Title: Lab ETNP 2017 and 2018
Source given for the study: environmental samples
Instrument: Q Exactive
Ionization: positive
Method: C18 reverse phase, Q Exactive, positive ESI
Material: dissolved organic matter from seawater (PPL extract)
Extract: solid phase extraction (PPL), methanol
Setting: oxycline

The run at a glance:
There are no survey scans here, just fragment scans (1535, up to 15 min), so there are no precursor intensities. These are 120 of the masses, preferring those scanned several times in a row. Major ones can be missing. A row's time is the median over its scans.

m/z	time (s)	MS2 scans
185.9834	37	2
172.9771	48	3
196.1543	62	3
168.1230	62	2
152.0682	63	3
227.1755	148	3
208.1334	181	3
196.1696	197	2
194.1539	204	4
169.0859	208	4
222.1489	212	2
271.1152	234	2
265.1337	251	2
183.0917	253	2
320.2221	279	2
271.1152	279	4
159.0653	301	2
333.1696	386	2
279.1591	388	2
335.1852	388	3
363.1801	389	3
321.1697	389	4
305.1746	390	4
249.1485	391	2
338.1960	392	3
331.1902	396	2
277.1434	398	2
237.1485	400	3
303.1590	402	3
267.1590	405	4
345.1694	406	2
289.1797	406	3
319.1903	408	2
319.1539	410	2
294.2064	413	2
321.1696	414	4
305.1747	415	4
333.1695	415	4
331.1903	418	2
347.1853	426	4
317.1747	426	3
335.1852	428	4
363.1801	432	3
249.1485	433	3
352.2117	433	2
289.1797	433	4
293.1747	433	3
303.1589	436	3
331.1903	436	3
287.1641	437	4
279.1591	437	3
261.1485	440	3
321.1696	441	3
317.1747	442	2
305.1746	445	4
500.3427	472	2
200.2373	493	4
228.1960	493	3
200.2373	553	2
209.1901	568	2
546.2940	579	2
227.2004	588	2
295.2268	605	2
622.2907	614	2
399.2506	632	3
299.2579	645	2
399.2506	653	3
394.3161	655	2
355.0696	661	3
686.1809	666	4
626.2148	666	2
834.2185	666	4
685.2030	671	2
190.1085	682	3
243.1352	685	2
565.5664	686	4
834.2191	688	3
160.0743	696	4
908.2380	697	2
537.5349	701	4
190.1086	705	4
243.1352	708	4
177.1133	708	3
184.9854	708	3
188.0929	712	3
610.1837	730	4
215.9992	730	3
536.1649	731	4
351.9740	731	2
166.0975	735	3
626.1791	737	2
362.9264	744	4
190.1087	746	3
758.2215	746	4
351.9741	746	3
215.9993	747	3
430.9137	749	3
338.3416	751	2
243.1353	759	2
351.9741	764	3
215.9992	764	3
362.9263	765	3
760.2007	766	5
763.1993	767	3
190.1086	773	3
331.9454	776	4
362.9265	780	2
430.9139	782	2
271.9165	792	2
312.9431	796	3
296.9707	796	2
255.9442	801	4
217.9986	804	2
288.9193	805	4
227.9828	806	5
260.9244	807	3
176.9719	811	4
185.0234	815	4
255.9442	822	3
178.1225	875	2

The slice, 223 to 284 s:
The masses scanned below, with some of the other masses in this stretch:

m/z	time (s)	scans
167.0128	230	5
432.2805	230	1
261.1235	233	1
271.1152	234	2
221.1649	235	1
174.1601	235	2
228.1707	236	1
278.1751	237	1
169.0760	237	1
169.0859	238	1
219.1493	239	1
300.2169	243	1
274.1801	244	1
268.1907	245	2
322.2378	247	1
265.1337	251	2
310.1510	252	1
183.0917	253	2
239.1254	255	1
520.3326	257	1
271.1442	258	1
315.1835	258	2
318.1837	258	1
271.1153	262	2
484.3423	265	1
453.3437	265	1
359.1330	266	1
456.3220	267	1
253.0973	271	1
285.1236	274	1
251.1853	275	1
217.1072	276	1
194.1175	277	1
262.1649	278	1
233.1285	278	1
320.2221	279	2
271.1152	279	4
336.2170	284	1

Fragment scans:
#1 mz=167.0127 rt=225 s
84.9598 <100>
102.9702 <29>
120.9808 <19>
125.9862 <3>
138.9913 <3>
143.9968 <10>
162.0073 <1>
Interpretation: Reads as inorganic or metal-containing ion.

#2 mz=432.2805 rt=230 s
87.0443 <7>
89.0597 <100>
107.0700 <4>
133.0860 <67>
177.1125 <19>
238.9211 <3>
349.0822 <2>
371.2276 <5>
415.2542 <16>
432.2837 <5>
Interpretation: [M+NH4]+ of C18H38O10, probably Nonaethylene glycol, OCCOCCOCCOCCOCCOCCOCCOCCOCCO. Class: Organooxygen compounds.
Structure candidates for C18H38O10 [M+NH4]+, most likely first: Nonaethylene glycol, OCCOCCOCCOCCOCCOCCOCCOCCOCCO, p=88% | none of these, p=12%
Annotated peaks: 87.0443 = C4H7O2+ | 89.0597 = C4H9O2+ (*CCOCCO) | 107.0700 = C4H11O3+ (*OCCOCCO) | 133.0860 = C6H13O3+ (*CCOCCOCCO) | 177.1125 = C8H17O4+ (*CCOCCOCCOCCO) | 371.2276 = C16H35O9+ (*OCCOCCOCCOCCOCCOCCOCCOCCO) | 415.2542 = C18H39O10+ (NH3 lost) | 432.2837 = precursor

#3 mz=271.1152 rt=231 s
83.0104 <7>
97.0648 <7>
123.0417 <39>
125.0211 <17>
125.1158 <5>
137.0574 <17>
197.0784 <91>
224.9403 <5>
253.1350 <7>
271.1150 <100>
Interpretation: Best ion formula, uncertain: C11H20NaO6+.
Annotated peaks: 83.0104 = C2H4NaO2+ | 97.0648 = C6H9O+ | 123.0417 = C5H8NaO2+ | 125.0211 = C4H6NaO3+ | 137.0574 = C6H10NaO2+ | 197.0784 = C8H14NaO4+ (C3H6O2 lost) | 271.1150 = precursor

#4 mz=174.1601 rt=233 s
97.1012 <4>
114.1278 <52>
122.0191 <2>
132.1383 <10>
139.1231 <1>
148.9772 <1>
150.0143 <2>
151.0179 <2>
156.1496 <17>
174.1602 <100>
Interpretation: C8H20N3O+; most likely C8H19N3O as [M+H]+. No structure assigned.
Structure candidates for C8H19N3O [M+H]+, most likely first: 2-(6-hydroxyheptyl)guanidine, CC(O)CCCCCN=C(N)N, p=9% | 2-(3-hydroxyheptyl)guanidine, CCCCC(O)CCN=C(N)N, p=8% | none of these, p=83%
Annotated peaks: 97.1012 = C7H13+ (CH7N3O lost) | 114.1278 = C7H16N+ (CH4N2O lost) | 132.1383 = C7H18NO+ (CH2N2 lost) | 156.1496 = C8H18N3+ (H2O lost) | 174.1602 = precursor

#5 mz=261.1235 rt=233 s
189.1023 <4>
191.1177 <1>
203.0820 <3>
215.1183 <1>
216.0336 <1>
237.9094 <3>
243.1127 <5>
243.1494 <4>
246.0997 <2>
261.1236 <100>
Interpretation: Ion formula C14H17N2O3+; adduct and structure open.
Annotated peaks: 189.1023 = C11H13N2O+ (C3H4O2 lost) | 191.1177 = C11H15N2O+ (C3H2O2 lost) | 203.0820 = C11H11N2O2+ (C3H6O lost) | 215.1183 = C13H15N2O+ (CH2O2 lost) | 243.1127 = C14H15N2O2+ (H2O lost) | 246.0997 = C13H14N2O3+• | 261.1236 = precursor

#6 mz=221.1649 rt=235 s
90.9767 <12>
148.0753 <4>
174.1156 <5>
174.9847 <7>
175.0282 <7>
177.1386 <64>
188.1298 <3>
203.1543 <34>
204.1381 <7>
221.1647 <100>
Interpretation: C13H21N2O+; most likely C13H20N2O as [M+H]+. No structure assigned.
Structure candidates for C13H20N2O [M+H]+, most likely first: CC1CCc2nc(C3CCC(C)O3)[nH]c2C1, p=12% | CC1CCC(c2nc3c([nH]2)CCCC3C)O1, p=3% | none of these, p=85%
Annotated peaks: 148.0753 = C9H10NO+ (C4H11N lost) | 177.1386 = C11H17N2+ (C2H4O lost) | 203.1543 = C13H19N2+ (H2O lost) | 204.1381 = C13H18NO+ (NH3 lost) | 221.1647 = precursor

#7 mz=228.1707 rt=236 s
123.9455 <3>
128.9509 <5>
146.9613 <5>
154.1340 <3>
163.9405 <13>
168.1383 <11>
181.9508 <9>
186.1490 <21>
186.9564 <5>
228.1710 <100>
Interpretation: Best ion formula, uncertain: C11H22N3O2+. The call may need more than this one scan.

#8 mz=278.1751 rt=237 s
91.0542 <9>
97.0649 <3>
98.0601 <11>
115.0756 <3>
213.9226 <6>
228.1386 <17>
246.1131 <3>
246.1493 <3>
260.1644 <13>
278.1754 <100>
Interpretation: C16H24NO3+; most likely C16H23NO3 as [M+H]+. No structure assigned.
Annotated peaks: 91.0542 = C7H7+ | 97.0649 = C6H9O+ | 98.0601 = C5H8NO+ | 115.0756 = C6H11O2+ | 228.1386 = C15H18NO+ | 246.1493 = C15H20NO2+ (CH4O lost) | 260.1644 = C16H22NO2+ (H2O lost) | 278.1754 = precursor

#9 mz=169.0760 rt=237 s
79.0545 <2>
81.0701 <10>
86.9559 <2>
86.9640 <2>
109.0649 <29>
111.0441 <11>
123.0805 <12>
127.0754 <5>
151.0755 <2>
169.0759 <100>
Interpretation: Ion formula C11H9N2+; adduct and structure open. Possibly formed in the source.

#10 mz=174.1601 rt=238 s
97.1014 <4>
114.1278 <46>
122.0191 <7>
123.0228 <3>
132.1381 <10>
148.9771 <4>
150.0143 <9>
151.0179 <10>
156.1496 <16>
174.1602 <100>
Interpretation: Best ion formula, uncertain: C8H20N3O+. The call may need more than this one scan.
Structure candidates for C8H19N3O [M+H]+, most likely first: 2-(6-hydroxyheptyl)guanidine, CC(O)CCCCCN=C(N)N, p=7% | 2-(3-hydroxyheptyl)guanidine, CCCCC(O)CCN=C(N)N, p=6% | none of these, p=87%
Annotated peaks: 97.1014 = C7H13+ (CH7N3O lost) | 114.1278 = C7H16N+ (CH4N2O lost) | 132.1381 = C7H18NO+ (CH2N2 lost) | 156.1496 = C8H18N3+ (H2O lost) | 174.1602 = precursor

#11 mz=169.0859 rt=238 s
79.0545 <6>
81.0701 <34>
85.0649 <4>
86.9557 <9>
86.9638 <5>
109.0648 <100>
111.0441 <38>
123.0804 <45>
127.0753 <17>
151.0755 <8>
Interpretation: C9H13O3+; most likely C9H12O3 as [M+H]+. No structure assigned.
Structure candidates for C9H12O3 [M+H]+, most likely first: 3-methyl-2-(3-oxobutyl)-2H-furan-5-one, CC(=O)CCC1OC(=O)C=C1C, p=27% | 3,5-dimethyl-5-(2-oxopropyl)furan-2-one, CC(=O)CC1(C)C=C(C)C(=O)O1, p=14% | CC(=O)CCC1=C(C)COC1=O (in silico), p=5% | none of these, p=54%
Annotated peaks: 79.0545 = C6H7+ (C3H6O3 lost) | 81.0701 = C6H9+ (C3H4O3 lost) | 109.0648 = C7H9O+ (C2H4O2 lost) | 111.0441 = C6H7O2+ (C3H6O lost) | 123.0804 = C8H11O+ (CH2O2 lost) | 127.0753 = C7H11O2+ (C2H2O lost) | 151.0755 = C9H11O2+ (H2O lost)

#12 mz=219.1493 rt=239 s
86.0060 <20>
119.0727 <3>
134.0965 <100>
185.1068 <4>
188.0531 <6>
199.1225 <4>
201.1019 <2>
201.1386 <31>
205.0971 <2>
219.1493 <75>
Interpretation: C13H19N2O+; most likely C13H18N2O as [M+H]+. No structure assigned.
Annotated peaks: 134.0965 = C9H12N+ (C4H7NO lost) | 201.1386 = C13H17N2+ (H2O lost) | 219.1493 = precursor

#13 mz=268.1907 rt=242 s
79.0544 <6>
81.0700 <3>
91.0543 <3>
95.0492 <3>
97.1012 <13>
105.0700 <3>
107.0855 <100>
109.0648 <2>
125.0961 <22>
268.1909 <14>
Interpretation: Ion formula C15H26NO3+; adduct and structure open.
Annotated peaks: 79.0544 = C6H7+ | 97.1012 = C7H13+ | 107.0855 = C8H11+ | 125.0961 = C8H13O+ | 268.1909 = precursor

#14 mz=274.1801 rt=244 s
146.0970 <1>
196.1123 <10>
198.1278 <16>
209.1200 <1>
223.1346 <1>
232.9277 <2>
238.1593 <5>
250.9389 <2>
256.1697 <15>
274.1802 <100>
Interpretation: C17H24NO2+; most likely C17H23NO2 as [M+H]+. No structure assigned.
Annotated peaks: 146.0970 = C10H12N+ | 196.1123 = C14H14N+ | 198.1278 = C14H16N+ (C3H8O2 lost) | 238.1593 = C17H20N+ (2 H2O lost) | 256.1697 = C17H22NO+ (H2O lost) | 274.1802 = precursor

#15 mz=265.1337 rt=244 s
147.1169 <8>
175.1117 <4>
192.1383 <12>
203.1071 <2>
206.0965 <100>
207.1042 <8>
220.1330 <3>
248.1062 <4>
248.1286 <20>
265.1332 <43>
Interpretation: Ion formula C17H17N2O+; adduct and structure open.
Annotated peaks: 206.0965 = C15H12N+ (C2H5NO lost) | 265.1332 = precursor

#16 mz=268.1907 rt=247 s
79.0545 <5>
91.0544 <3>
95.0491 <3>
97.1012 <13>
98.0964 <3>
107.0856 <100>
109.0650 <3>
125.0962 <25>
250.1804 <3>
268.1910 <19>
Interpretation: Ion formula C15H26NO3+; adduct and structure open.
Annotated peaks: 79.0545 = C6H7+ | 97.1012 = C7H13+ | 107.0856 = C8H11+ | 125.0962 = C8H13O+ | 268.1910 = precursor

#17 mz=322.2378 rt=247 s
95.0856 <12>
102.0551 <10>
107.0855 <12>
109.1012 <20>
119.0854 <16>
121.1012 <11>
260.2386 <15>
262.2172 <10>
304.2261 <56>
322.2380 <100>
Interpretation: Ion formula C19H32NO3+; adduct and structure open.
Annotated peaks: 95.0856 = C7H11+ | 102.0551 = C4H8NO2+ | 107.0855 = C8H11+ | 109.1012 = C8H13+ | 119.0854 = C9H11+ | 121.1012 = C9H13+ | 262.2172 = C17H28NO+ (C2H4O2 lost) | 304.2261 = C19H30NO2+ (H2O lost) | 322.2380 = precursor

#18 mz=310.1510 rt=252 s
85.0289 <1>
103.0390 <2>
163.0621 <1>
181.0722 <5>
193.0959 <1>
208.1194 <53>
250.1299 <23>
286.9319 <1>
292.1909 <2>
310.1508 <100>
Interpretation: Best ion formula, uncertain: C13H20N5O4+.
Annotated peaks: 181.0722 = C7H9N4O2+ | 208.1194 = C9H14N5O+ | 250.1299 = C11H16N5O2+ (C2H4O2 lost) | 310.1508 = precursor

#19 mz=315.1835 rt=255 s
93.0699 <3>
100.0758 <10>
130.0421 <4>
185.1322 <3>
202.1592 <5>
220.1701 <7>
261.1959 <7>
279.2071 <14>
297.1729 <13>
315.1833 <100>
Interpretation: Tentative formulas, best first: C16H28ClN2O2+, score 0.16. Precursor loses H2O to 297.1729, HCl to 279.2071. Low-mass fragments fit 100.0758 C5H10NO+, 93.0699 C7H9+.

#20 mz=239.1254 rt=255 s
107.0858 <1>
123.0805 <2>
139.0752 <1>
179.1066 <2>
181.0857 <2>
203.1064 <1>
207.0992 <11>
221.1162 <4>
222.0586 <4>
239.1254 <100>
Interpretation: Best ion formula, uncertain: C11H20NaO4+.
Annotated peaks: 107.0858 = C8H11+ | 123.0805 = C8H11O+ | 139.0752 = C8H11O2+ | 179.1066 = C11H15O2+ | 207.0992 = C10H16NaO3+ (CH4O lost) | 239.1254 = precursor

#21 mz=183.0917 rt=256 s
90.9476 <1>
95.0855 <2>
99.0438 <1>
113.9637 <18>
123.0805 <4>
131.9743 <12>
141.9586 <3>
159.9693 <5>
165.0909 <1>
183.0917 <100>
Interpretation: Reads as inorganic or metal-containing ion. This scan alone may not settle the call.

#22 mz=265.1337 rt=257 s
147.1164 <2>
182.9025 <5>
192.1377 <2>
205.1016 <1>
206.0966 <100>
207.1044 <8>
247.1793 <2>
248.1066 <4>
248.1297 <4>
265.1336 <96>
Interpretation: Ion formula C17H17N2O+; adduct and structure open.
Annotated peaks: 206.0966 = C15H12N+ (C2H5NO lost) | 248.1066 = C17H14NO+ (NH3 lost) | 265.1336 = precursor

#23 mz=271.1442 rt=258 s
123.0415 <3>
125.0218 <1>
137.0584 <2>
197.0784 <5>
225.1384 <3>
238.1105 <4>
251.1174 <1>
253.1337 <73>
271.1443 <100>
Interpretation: C16H19N2O2+; most likely C16H18N2O2 as [M+H]+. No structure assigned.
Annotated peaks: 253.1337 = C16H17N2O+ (H2O lost) | 271.1443 = precursor

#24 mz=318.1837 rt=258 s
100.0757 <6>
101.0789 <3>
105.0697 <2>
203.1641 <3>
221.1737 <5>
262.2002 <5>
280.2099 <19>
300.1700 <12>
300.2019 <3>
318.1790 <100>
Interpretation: Low-mass fragments fit 105.0697 C8H9+, 100.0757 C5H10NO+.

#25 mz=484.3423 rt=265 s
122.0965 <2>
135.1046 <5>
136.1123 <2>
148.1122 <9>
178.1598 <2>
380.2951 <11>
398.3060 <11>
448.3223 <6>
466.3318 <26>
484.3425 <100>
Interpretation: Ion formula C30H46NO4+; adduct and structure open.
Annotated peaks: 122.0965 = C8H12N+ | 135.1046 = C9H13N+• | 136.1123 = C9H14N+ | 148.1122 = C10H14N+ | 178.1598 = C12H20N+ | 380.2951 = C26H38NO+ | 398.3060 = C26H40NO2+ (C4H6O2 lost) | 448.3223 = C30H42NO2+ (2 H2O lost) | 466.3318 = C30H44NO3+ (H2O lost) | 484.3425 = precursor

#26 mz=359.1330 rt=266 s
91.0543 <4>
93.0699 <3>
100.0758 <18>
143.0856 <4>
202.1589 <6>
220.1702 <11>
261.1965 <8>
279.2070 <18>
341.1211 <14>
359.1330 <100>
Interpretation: Best ion formula, uncertain: C16H23O9+. This scan alone may not settle the call.

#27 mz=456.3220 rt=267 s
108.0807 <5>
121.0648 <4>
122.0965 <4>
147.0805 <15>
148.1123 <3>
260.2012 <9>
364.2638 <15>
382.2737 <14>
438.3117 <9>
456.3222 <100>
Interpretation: C27H42N3O3+; most likely C27H41N3O3 as [M+H]+. No structure assigned.
Annotated peaks: 108.0807 = C7H10N+ | 121.0648 = C8H9O+ | 122.0965 = C8H12N+ | 147.0805 = C10H11O+ | 148.1123 = C10H14N+ | 260.2012 = C17H26NO+ | 364.2638 = C25H34NO+ (C2H8N2O2 lost) | 382.2737 = C25H36NO2+ (C2H6N2O lost) | 438.3117 = C27H40N3O2+ (H2O lost) | 456.3222 = precursor

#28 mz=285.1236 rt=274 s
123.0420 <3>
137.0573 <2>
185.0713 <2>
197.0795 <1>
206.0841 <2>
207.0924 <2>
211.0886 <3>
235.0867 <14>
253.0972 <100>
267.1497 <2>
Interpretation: C16H17N2O3+; most likely C16H16N2O3 as [M+H]+. No structure assigned.
Annotated peaks: 235.0867 = C15H11N2O+ | 253.0972 = C15H13N2O2+ (CH4O lost)

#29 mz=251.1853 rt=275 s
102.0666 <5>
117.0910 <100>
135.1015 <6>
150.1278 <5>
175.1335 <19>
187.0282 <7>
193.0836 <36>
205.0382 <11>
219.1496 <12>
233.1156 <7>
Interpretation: C12H27O5+; most likely C12H26O5 as [M+H]+. No structure assigned. Class: Organooxygen compounds.
Structure candidates for C12H26O5 [M+H]+, most likely first: Tetrapropylene glycol, CC(O)COC(C)COC(C)COC(C)CO, p=45% | CC(O)COC(C)COCC(C)OCC(C)O, p=8% | CC(O)COCC(C)OC(C)COCC(C)O, p=7% | 1-[2-[2-(2-hydroxypropoxy)propoxy]propoxy]propan-2-ol, CC(O)COCC(C)OCC(C)OCC(C)O, p=5% | CC(CO)OC(C)COCC(C)OC(C)CO (in silico), p=3% | none of these, p=32%
Annotated peaks: 117.0910 = C6H13O2+ | 135.1015 = C6H15O3+ | 175.1335 = C9H19O3+ (C3H8O2 lost)

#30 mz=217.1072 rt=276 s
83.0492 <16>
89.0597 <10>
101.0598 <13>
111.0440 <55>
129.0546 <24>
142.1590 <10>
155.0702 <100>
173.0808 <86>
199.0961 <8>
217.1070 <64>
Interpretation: Ion formula C10H17O5+; adduct and structure open.
Annotated peaks: 83.0492 = C5H7O+ | 89.0597 = C4H9O2+ | 101.0598 = C5H9O2+ | 111.0440 = C6H7O2+ | 129.0546 = C6H9O3+ (C4H8O2 lost) | 155.0702 = C8H11O3+ (C2H6O2 lost) | 173.0808 = C8H13O4+ (C2H4O lost) | 199.0961 = C10H15O4+ (H2O lost) | 217.1070 = precursor

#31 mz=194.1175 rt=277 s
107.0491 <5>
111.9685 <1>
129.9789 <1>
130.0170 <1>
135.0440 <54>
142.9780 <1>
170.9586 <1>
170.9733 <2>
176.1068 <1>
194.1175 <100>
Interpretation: Ion formula C11H16NO2+; adduct and structure open.
Annotated peaks: 107.0491 = C7H7O+ (C4H9NO lost) | 135.0440 = C8H7O2+ (C3H9N lost) | 194.1175 = precursor

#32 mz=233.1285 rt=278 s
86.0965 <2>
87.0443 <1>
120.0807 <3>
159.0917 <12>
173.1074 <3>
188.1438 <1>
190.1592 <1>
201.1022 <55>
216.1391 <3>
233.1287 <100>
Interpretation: C13H17N2O2+; most likely C13H16N2O2 as [M+H]+. No structure assigned.
Annotated peaks: 120.0807 = C8H10N+ | 159.0917 = C10H11N2+ (C3H6O2 lost) | 173.1074 = C11H13N2+ (C2H4O2 lost) | 201.1022 = C12H13N2O+ (CH4O lost) | 233.1287 = precursor

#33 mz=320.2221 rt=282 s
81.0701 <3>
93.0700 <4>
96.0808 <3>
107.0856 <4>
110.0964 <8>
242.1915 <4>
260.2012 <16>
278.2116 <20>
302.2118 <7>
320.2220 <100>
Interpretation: Ion formula C19H30NO3+; adduct and structure open.
Annotated peaks: 81.0701 = C6H9+ | 93.0700 = C7H9+ | 96.0808 = C6H10N+ | 107.0856 = C8H11+ | 110.0964 = C7H12N+ | 260.2012 = C17H26NO+ (C2H4O2 lost) | 278.2116 = C17H28NO2+ (C2H2O lost) | 302.2118 = C19H28NO2+ (H2O lost) | 320.2220 = precursor

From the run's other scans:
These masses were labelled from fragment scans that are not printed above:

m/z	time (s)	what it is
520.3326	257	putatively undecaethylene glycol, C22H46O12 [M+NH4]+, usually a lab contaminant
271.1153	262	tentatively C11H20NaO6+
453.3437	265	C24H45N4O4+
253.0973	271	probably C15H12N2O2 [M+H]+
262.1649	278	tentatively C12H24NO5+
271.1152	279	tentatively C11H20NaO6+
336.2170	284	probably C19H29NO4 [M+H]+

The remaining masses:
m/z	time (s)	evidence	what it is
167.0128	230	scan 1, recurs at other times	probably an inorganic or metal-containing ion (perhaps background, or a peak's tail)
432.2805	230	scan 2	likely Nonaethylene glycol, C18H38O10 [M+NH4]+, usually a lab contaminant
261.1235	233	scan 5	C14H17N2O3+
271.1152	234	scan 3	tentatively C11H20NaO6+
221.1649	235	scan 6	probably C13H20N2O [M+H]+
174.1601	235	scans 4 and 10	probably C8H19N3O [M+H]+
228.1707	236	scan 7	tentatively C11H22N3O2+
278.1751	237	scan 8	probably C16H23NO3 [M+H]+
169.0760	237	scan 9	probably C11H9N2+
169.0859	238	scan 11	probably C9H12O3 [M+H]+
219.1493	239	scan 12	probably C13H18N2O [M+H]+
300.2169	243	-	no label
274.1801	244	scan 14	probably C17H23NO2 [M+H]+
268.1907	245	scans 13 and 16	C15H26NO3+
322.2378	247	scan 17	C19H32NO3+
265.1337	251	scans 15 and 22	C17H17N2O+
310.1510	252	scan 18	tentatively C13H20N5O4+
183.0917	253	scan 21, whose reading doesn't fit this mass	no label
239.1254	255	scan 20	tentatively C11H20NaO4+
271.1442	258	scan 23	probably C16H18N2O2 [M+H]+
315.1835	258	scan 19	no label
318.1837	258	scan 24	no label
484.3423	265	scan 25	C30H46NO4+
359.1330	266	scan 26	tentatively C16H23O9+
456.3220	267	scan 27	probably C27H41N3O3 [M+H]+
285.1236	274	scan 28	probably C16H16N2O3 [M+H]+
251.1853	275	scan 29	probably C12H26O5 [M+H]+
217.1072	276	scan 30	C10H17O5+
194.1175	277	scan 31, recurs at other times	C11H16NO2+ (perhaps background, or a peak's tail)
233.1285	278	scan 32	probably C13H16N2O2 [M+H]+
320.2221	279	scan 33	C19H30NO3+